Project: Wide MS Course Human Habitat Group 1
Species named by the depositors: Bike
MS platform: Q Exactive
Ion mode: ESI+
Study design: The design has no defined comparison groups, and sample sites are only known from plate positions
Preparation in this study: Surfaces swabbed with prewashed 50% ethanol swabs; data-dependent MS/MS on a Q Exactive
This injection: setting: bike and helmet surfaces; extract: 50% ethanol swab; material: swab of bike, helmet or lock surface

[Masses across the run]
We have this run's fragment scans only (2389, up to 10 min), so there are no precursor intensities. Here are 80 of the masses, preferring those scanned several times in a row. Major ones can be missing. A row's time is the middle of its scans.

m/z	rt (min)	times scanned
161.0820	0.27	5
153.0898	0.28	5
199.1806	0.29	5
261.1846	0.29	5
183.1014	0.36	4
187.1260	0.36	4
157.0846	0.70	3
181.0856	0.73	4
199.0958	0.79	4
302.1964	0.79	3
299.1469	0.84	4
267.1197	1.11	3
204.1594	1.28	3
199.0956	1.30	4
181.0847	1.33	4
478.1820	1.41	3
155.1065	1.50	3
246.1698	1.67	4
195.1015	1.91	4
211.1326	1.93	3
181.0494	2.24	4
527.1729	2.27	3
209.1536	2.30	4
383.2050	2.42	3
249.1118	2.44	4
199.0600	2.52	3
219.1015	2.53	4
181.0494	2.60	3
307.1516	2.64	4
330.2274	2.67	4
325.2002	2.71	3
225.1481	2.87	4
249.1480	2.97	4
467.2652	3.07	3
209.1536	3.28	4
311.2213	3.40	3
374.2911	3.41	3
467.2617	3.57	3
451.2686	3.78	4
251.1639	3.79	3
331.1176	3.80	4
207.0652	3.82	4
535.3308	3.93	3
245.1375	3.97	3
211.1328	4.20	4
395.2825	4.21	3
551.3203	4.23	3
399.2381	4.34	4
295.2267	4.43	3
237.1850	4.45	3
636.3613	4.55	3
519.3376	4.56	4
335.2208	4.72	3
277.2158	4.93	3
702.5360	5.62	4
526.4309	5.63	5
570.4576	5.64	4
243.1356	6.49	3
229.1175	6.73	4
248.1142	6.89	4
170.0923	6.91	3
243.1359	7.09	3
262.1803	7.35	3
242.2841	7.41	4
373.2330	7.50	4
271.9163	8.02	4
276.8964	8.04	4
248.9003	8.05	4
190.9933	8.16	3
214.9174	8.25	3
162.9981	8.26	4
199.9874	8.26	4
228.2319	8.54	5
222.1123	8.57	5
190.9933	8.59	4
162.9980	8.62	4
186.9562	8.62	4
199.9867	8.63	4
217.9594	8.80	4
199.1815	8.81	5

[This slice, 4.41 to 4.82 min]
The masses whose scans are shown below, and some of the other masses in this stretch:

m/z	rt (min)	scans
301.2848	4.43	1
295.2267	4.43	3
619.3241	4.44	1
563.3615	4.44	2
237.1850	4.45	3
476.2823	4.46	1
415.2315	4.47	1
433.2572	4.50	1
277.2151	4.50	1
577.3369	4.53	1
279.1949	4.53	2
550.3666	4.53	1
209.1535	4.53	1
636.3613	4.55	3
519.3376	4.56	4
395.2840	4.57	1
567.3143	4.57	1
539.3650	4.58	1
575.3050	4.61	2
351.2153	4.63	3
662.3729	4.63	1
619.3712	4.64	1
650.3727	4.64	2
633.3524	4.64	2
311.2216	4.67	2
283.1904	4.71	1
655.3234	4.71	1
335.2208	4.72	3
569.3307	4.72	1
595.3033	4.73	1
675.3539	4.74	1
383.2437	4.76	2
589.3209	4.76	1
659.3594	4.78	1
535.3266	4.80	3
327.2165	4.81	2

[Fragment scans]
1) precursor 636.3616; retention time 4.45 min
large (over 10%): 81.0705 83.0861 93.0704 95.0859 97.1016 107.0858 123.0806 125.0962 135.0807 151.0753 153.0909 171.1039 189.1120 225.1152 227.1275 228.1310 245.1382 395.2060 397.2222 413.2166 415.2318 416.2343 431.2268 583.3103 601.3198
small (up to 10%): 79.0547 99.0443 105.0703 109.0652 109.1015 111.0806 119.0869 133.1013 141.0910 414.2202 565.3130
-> Tentative composition C30H54NO13+.
Peak assignments:
  601.3198 = C30H49O12+
  583.3103 = C30H47O11+
  431.2268 = C21H35O9+
  415.2318 = C21H35O8+
  413.2166 = C21H33O8+
  397.2222 = C21H33O7+
  245.1382 = C12H21O5+
  227.1275 = C12H19O4+
  225.1152 = C15H15NO+•
  189.1120 = C9H17O4+
  171.1039 = C12H13N+•
  153.0909 = C9H13O2+
  151.0753 = C9H11O2+
  141.0910 = C8H13O2+
  133.1013 = C10H13+
  111.0806 = C7H11O+
  109.1015 = C8H13+
  109.0652 = C7H9O+
  107.0858 = C8H11+
  105.0703 = C8H9+
  99.0443 = C5H7O2+
  97.1016 = C7H13+
  95.0859 = C7H11+
  93.0704 = C7H9+
  83.0861 = C6H11+
  81.0705 = C6H9+
  79.0547 = C6H7+

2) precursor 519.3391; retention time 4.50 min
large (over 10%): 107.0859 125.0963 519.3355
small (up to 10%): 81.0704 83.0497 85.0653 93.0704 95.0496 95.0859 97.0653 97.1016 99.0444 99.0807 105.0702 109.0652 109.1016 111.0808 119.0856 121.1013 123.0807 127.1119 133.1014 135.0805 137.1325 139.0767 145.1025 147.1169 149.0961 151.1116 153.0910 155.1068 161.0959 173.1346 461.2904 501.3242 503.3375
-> Small ions: 155.1068 C9H15O2+, 151.1116 C10H15O+, 149.0961 C10H13O+, 147.1169 C11H15+, 137.1325 C10H17+, 133.1014 C10H13+, 127.1119 C8H15O+, 119.0856 C9H11+, 111.0808 C7H11O+, 109.1016 C8H13+, 109.0652 C7H9O+, 107.0859 C8H11+, 105.0702 C8H9+, 99.0807 C6H11O+, 99.0444 C5H7O2+, 97.1016 C7H13+, 97.0653 C6H9O+, 95.0859 C7H11+, 95.0496 C6H7O+, 93.0704 C7H9+, 85.0653 C5H9O+, 83.0497 C5H7O+, 81.0704 C6H9+. Formula: undetermined. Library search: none.

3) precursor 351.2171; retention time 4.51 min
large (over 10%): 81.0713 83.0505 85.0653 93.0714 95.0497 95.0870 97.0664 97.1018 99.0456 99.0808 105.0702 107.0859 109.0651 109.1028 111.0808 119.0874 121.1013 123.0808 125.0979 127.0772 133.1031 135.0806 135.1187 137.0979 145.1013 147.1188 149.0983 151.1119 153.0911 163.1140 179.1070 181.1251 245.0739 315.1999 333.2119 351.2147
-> Ion formula C20H31O5+; adduct and structure open. A better scan would help confirm this.

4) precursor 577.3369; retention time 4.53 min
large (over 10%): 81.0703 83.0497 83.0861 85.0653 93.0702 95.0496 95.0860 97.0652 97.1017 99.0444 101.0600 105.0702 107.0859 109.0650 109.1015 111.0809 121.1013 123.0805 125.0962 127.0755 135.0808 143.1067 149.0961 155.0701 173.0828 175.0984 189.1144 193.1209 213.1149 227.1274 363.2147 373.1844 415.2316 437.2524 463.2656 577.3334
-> Tentative composition C30H50NaO9+. The call may need more than this one scan.
Peak assignments:
  577.3334 = precursor
  463.2656 = C24H40NaO7+
  363.2147 = C19H32NaO5+
  227.1274 = C12H19O4+
  193.1209 = C10H18NaO2+
  155.0701 = C8H11O3+
  149.0961 = C10H13O+
  143.1067 = C8H15O2+
  127.0755 = C7H11O2+
  111.0809 = C7H11O+
  109.1015 = C8H13+
  109.0650 = C7H9O+
  107.0859 = C8H11+
  105.0702 = C8H9+
  101.0600 = C5H9O2+
  99.0444 = C5H7O2+
  97.1017 = C7H13+
  97.0652 = C6H9O+
  95.0860 = C7H11+
  95.0496 = C6H7O+
  93.0702 = C7H9+
  85.0653 = C5H9O+
  83.0861 = C6H11+
  83.0497 = C5H7O+
  81.0703 = C6H9+

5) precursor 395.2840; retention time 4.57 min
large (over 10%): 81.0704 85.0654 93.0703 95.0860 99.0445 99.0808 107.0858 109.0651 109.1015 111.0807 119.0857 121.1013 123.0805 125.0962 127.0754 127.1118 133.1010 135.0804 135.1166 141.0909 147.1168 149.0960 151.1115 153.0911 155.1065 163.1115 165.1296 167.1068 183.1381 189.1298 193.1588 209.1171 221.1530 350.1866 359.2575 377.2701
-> Small ions: 163.1115 C11H15O+, 155.1065 C9H15O2+, 151.1115 C10H15O+, 149.0960 C10H13O+, 147.1168 C11H15+, 141.0909 C8H13O2+, 135.1166 C10H15+, 133.1010 C10H13+, 127.1118 C8H15O+, 127.0754 C7H11O2+, 119.0857 C9H11+, 111.0807 C7H11O+, 109.1015 C8H13+, 109.0651 C7H9O+, 107.0858 C8H11+, 99.0808 C6H11O+, 99.0445 C5H7O2+, 95.0860 C7H11+, 93.0703 C7H9+, 85.0654 C5H9O+, 81.0704 C6H9+. Formula: undetermined. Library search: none.

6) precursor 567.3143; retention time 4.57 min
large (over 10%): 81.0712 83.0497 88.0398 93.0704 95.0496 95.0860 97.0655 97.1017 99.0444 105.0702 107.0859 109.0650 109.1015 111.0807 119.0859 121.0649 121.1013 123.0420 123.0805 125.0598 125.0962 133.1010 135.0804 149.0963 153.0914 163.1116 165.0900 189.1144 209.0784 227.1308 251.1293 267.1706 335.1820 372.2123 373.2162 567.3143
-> Small ions: 163.1116 C11H15O+, 153.0914 C9H13O2+, 149.0963 C10H13O+, 133.1010 C10H13+, 125.0598 C7H9O2+, 121.0649 C8H9O+, 119.0859 C9H11+, 111.0807 C7H11O+, 109.1015 C8H13+, 109.0650 C7H9O+, 107.0859 C8H11+, 105.0702 C8H9+, 99.0444 C5H7O2+, 97.1017 C7H13+, 97.0655 C6H9O+, 95.0860 C7H11+, 95.0496 C6H7O+, 93.0704 C7H9+, 88.0398 C3H6NO2+, 83.0497 C5H7O+. Formula: undetermined. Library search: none.

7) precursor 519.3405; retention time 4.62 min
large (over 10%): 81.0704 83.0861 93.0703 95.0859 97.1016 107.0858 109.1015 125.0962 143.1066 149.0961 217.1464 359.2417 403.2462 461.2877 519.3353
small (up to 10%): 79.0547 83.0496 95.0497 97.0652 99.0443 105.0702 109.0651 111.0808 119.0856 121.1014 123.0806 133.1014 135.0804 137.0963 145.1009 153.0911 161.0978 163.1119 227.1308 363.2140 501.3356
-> Small ions: 163.1119 C11H15O+, 149.0961 C10H13O+, 145.1009 C11H13+, 143.1066 C8H15O2+, 137.0963 C9H13O+, 133.1014 C10H13+, 119.0856 C9H11+, 111.0808 C7H11O+, 109.1015 C8H13+, 109.0651 C7H9O+, 107.0858 C8H11+, 105.0702 C8H9+, 99.0443 C5H7O2+, 97.1016 C7H13+, 97.0652 C6H9O+, 95.0859 C7H11+, 95.0497 C6H7O+, 93.0703 C7H9+, 83.0861 C6H11+, 83.0496 C5H7O+, 81.0704 C6H9+, 79.0547 C6H7+. Formula: undetermined. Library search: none.

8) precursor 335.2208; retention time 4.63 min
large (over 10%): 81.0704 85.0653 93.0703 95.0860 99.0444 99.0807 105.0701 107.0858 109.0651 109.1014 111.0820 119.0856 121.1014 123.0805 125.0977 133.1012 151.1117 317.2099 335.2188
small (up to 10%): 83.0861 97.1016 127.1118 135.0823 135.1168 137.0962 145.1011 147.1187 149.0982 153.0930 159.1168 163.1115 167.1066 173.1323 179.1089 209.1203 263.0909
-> Mass differences fit H2O to 317.2099. Small ions: 173.1323 C13H17+, 159.1168 C12H15+, 151.1117 C10H15O+, 145.1011 C11H13+, 137.0962 C9H13O+, 135.1168 C10H15+, 133.1012 C10H13+, 127.1118 C8H15O+, 119.0856 C9H11+, 109.1014 C8H13+, 109.0651 C7H9O+, 107.0858 C8H11+, 105.0701 C8H9+, 99.0807 C6H11O+, 99.0444 C5H7O2+, 97.1016 C7H13+, 95.0860 C7H11+, 93.0703 C7H9+, 85.0653 C5H9O+, 83.0861 C6H11+, 81.0704 C6H9+. Formula: undetermined. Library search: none.

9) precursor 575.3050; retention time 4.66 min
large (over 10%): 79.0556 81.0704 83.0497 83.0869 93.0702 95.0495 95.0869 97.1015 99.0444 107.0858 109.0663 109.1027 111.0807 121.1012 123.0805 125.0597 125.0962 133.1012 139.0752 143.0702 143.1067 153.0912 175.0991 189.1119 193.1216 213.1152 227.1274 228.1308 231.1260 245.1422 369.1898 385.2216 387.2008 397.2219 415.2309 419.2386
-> Tentative composition C28H47O12+.
Peak assignments:
  397.2219 = C21H33O7+
  387.2008 = C19H31O8+
  385.2216 = C20H33O7+
  369.1898 = C19H29O7+
  227.1274 = C12H19O4+
  193.1216 = C12H17O2+
  189.1119 = C9H17O4+
  153.0912 = C9H13O2+
  143.1067 = C8H15O2+
  143.0702 = C7H11O3+
  139.0752 = C8H11O2+
  133.1012 = C10H13+
  125.0597 = C7H9O2+
  111.0807 = C7H11O+
  107.0858 = C8H11+
  99.0444 = C5H7O2+
  97.1015 = C7H13+
  95.0495 = C6H7O+
  93.0702 = C7H9+
  83.0497 = C5H7O+
  81.0704 = C6H9+

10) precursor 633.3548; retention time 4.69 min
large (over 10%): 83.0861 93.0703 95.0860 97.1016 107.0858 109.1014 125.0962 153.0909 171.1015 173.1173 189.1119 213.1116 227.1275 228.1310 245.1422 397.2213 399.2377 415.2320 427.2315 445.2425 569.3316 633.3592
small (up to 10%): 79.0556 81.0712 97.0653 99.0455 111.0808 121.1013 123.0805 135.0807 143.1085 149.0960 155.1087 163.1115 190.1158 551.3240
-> Small ions: 173.1173 C9H17O3+, 171.1015 C9H15O3+, 163.1115 C11H15O+, 149.0960 C10H13O+, 111.0808 C7H11O+, 109.1014 C8H13+, 107.0858 C8H11+, 97.1016 C7H13+, 97.0653 C6H9O+, 95.0860 C7H11+, 93.0703 C7H9+, 83.0861 C6H11+. Formula: undetermined. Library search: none.

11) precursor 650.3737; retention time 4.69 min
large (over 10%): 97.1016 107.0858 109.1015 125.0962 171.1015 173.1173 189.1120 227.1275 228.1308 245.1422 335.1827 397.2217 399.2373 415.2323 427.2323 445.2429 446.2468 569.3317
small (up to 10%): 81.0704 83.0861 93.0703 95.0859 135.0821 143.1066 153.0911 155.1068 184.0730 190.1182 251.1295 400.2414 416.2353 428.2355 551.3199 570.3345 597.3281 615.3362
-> Tentative composition C31H56NO13+.
Peak assignments:
  615.3362 = C31H51O12+
  597.3281 = C31H49O11+
  569.3317 = C30H49O10+
  551.3199 = C30H47O9+
  445.2429 = C22H37O9+
  427.2323 = C22H35O8+
  415.2323 = C21H35O8+
  399.2373 = C21H35O7+
  397.2217 = C21H33O7+
  227.1275 = C12H19O4+
  189.1120 = C9H17O4+
  173.1173 = C9H17O3+
  171.1015 = C9H15O3+
  155.1068 = C9H15O2+
  153.0911 = C9H13O2+
  143.1066 = C8H15O2+
  109.1015 = C8H13+
  107.0858 = C8H11+
  97.1016 = C7H13+
  95.0859 = C7H11+
  93.0703 = C7H9+
  83.0861 = C6H11+
  81.0704 = C6H9+

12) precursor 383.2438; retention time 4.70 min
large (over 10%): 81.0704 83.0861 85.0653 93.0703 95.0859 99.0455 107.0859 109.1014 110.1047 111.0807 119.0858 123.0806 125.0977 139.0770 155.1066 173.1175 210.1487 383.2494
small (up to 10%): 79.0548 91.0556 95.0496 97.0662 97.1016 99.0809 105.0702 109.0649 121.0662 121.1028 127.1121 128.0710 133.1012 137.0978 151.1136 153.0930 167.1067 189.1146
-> Tentative composition C21H35O6+.
Peak assignments:
  173.1175 = C9H17O3+
  167.1067 = C10H15O2+
  155.1066 = C9H15O2+
  133.1012 = C10H13+
  127.1121 = C8H15O+
  119.0858 = C9H11+
  111.0807 = C7H11O+
  109.1014 = C8H13+
  109.0649 = C7H9O+
  107.0859 = C8H11+
  105.0702 = C8H9+
  99.0809 = C6H11O+
  97.1016 = C7H13+
  95.0859 = C7H11+
  95.0496 = C6H7O+
  93.0703 = C7H9+
  85.0653 = C5H9O+
  83.0861 = C6H11+
  81.0704 = C6H9+
  79.0548 = C6H7+

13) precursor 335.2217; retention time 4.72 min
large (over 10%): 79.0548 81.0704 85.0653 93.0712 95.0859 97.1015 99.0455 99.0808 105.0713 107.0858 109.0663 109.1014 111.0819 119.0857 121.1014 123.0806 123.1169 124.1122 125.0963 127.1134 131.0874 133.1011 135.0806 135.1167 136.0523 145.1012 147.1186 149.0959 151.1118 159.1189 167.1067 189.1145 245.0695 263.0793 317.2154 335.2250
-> Small ions: 151.1118 C10H15O+, 149.0959 C10H13O+, 145.1012 C11H13+, 135.1167 C10H15+, 133.1011 C10H13+, 124.1122 C8H14N+, 123.1169 C9H15+, 119.0857 C9H11+, 109.1014 C8H13+, 107.0858 C8H11+, 99.0808 C6H11O+, 97.1015 C7H13+, 95.0859 C7H11+, 85.0653 C5H9O+, 81.0704 C6H9+, 79.0548 C6H7+. Formula: undetermined. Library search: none.

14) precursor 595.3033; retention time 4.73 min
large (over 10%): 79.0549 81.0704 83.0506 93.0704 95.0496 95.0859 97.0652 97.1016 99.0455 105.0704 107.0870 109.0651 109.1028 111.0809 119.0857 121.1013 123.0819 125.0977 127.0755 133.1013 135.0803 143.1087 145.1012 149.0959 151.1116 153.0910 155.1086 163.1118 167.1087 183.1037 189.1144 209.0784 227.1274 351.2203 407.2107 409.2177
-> Small ions: 163.1118 C11H15O+, 151.1116 C10H15O+, 149.0959 C10H13O+, 145.1012 C11H13+, 133.1013 C10H13+, 127.0755 C7H11O2+, 119.0857 C9H11+, 111.0809 C7H11O+, 109.0651 C7H9O+, 105.0704 C8H9+, 97.1016 C7H13+, 97.0652 C6H9O+, 95.0859 C7H11+, 95.0496 C6H7O+, 93.0704 C7H9+, 81.0704 C6H9+, 79.0549 C6H7+. Formula: undetermined. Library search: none.

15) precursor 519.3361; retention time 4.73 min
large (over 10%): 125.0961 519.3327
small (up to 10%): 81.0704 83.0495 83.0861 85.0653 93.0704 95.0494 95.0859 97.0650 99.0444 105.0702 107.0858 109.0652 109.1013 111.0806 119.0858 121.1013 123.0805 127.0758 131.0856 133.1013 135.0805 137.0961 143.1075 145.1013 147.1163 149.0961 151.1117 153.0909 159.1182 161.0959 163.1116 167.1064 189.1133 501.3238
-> Small ions: 163.1116 C11H15O+, 151.1117 C10H15O+, 149.0961 C10H13O+, 147.1163 C11H15+, 145.1013 C11H13+, 137.0961 C9H13O+, 133.1013 C10H13+, 131.0856 C10H11+, 127.0758 C7H11O2+, 119.0858 C9H11+, 111.0806 C7H11O+, 109.1013 C8H13+, 109.0652 C7H9O+, 107.0858 C8H11+, 105.0702 C8H9+, 99.0444 C5H7O2+, 97.0650 C6H9O+, 95.0859 C7H11+, 95.0494 C6H7O+, 93.0704 C7H9+, 85.0653 C5H9O+, 83.0861 C6H11+, 83.0495 C5H7O+, 81.0704 C6H9+. Formula: undetermined. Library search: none.

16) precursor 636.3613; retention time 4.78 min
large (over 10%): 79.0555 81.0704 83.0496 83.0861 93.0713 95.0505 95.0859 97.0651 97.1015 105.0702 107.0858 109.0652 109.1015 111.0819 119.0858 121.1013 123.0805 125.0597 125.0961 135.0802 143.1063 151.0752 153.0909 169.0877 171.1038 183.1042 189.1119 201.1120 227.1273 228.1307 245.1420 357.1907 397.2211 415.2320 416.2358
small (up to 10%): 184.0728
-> Tentative composition C30H54NO13+.
Peak assignments:
  415.2320 = C21H35O8+
  397.2211 = C21H33O7+
  357.1907 = C18H29O7+
  245.1420 = C15H19NO2+•
  227.1273 = C12H19O4+
  201.1120 = C10H17O4+
  189.1119 = C9H17O4+
  183.1042 = C13H13N+•
  171.1038 = C12H13N+•
  169.0877 = C12H11N+•
  153.0909 = C9H13O2+
  151.0752 = C9H11O2+
  143.1063 = C8H15O2+
  125.0597 = C7H9O2+
  119.0858 = C9H11+
  109.1015 = C8H13+
  109.0652 = C7H9O+
  107.0858 = C8H11+
  105.0702 = C8H9+
  97.1015 = C7H13+
  97.0651 = C6H9O+
  95.0859 = C7H11+
  83.0861 = C6H11+
  83.0496 = C5H7O+
  81.0704 = C6H9+

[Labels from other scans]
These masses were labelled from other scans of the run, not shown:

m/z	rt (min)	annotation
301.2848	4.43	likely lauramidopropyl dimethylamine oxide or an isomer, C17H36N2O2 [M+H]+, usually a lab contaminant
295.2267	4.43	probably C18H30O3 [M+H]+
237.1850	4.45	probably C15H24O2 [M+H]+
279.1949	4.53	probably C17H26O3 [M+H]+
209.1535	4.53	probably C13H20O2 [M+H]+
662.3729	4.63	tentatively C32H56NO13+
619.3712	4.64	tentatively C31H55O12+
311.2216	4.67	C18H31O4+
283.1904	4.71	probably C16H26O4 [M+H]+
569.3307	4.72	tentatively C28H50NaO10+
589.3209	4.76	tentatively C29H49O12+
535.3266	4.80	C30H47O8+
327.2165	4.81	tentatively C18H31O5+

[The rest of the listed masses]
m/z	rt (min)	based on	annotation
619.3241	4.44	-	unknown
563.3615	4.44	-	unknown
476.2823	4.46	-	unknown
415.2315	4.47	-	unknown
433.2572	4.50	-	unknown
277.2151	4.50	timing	probably [M+H-H2O]+ of the molecule that gives 295.2267 (C18H30O3)
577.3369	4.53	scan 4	tentatively C30H50NaO9+
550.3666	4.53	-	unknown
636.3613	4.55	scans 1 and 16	tentatively C30H54NO13+
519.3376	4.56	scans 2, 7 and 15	unknown
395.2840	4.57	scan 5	unknown
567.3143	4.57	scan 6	unknown
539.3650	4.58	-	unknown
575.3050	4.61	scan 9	tentatively C28H47O12+
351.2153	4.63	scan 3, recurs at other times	probably C20H31O5+ (perhaps background, or a peak's tail)
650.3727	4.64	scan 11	tentatively C31H56NO13+
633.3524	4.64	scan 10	unknown
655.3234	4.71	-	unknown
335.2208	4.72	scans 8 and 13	unknown
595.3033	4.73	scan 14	unknown
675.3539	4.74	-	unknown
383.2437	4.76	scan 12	tentatively C21H35O6+
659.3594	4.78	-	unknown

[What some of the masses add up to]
- At 4.43 min, 2 masses probably come from one molecule, C18H30O3: 295.2267 [M+H]+ and 277.2151 [M+H-H2O]+.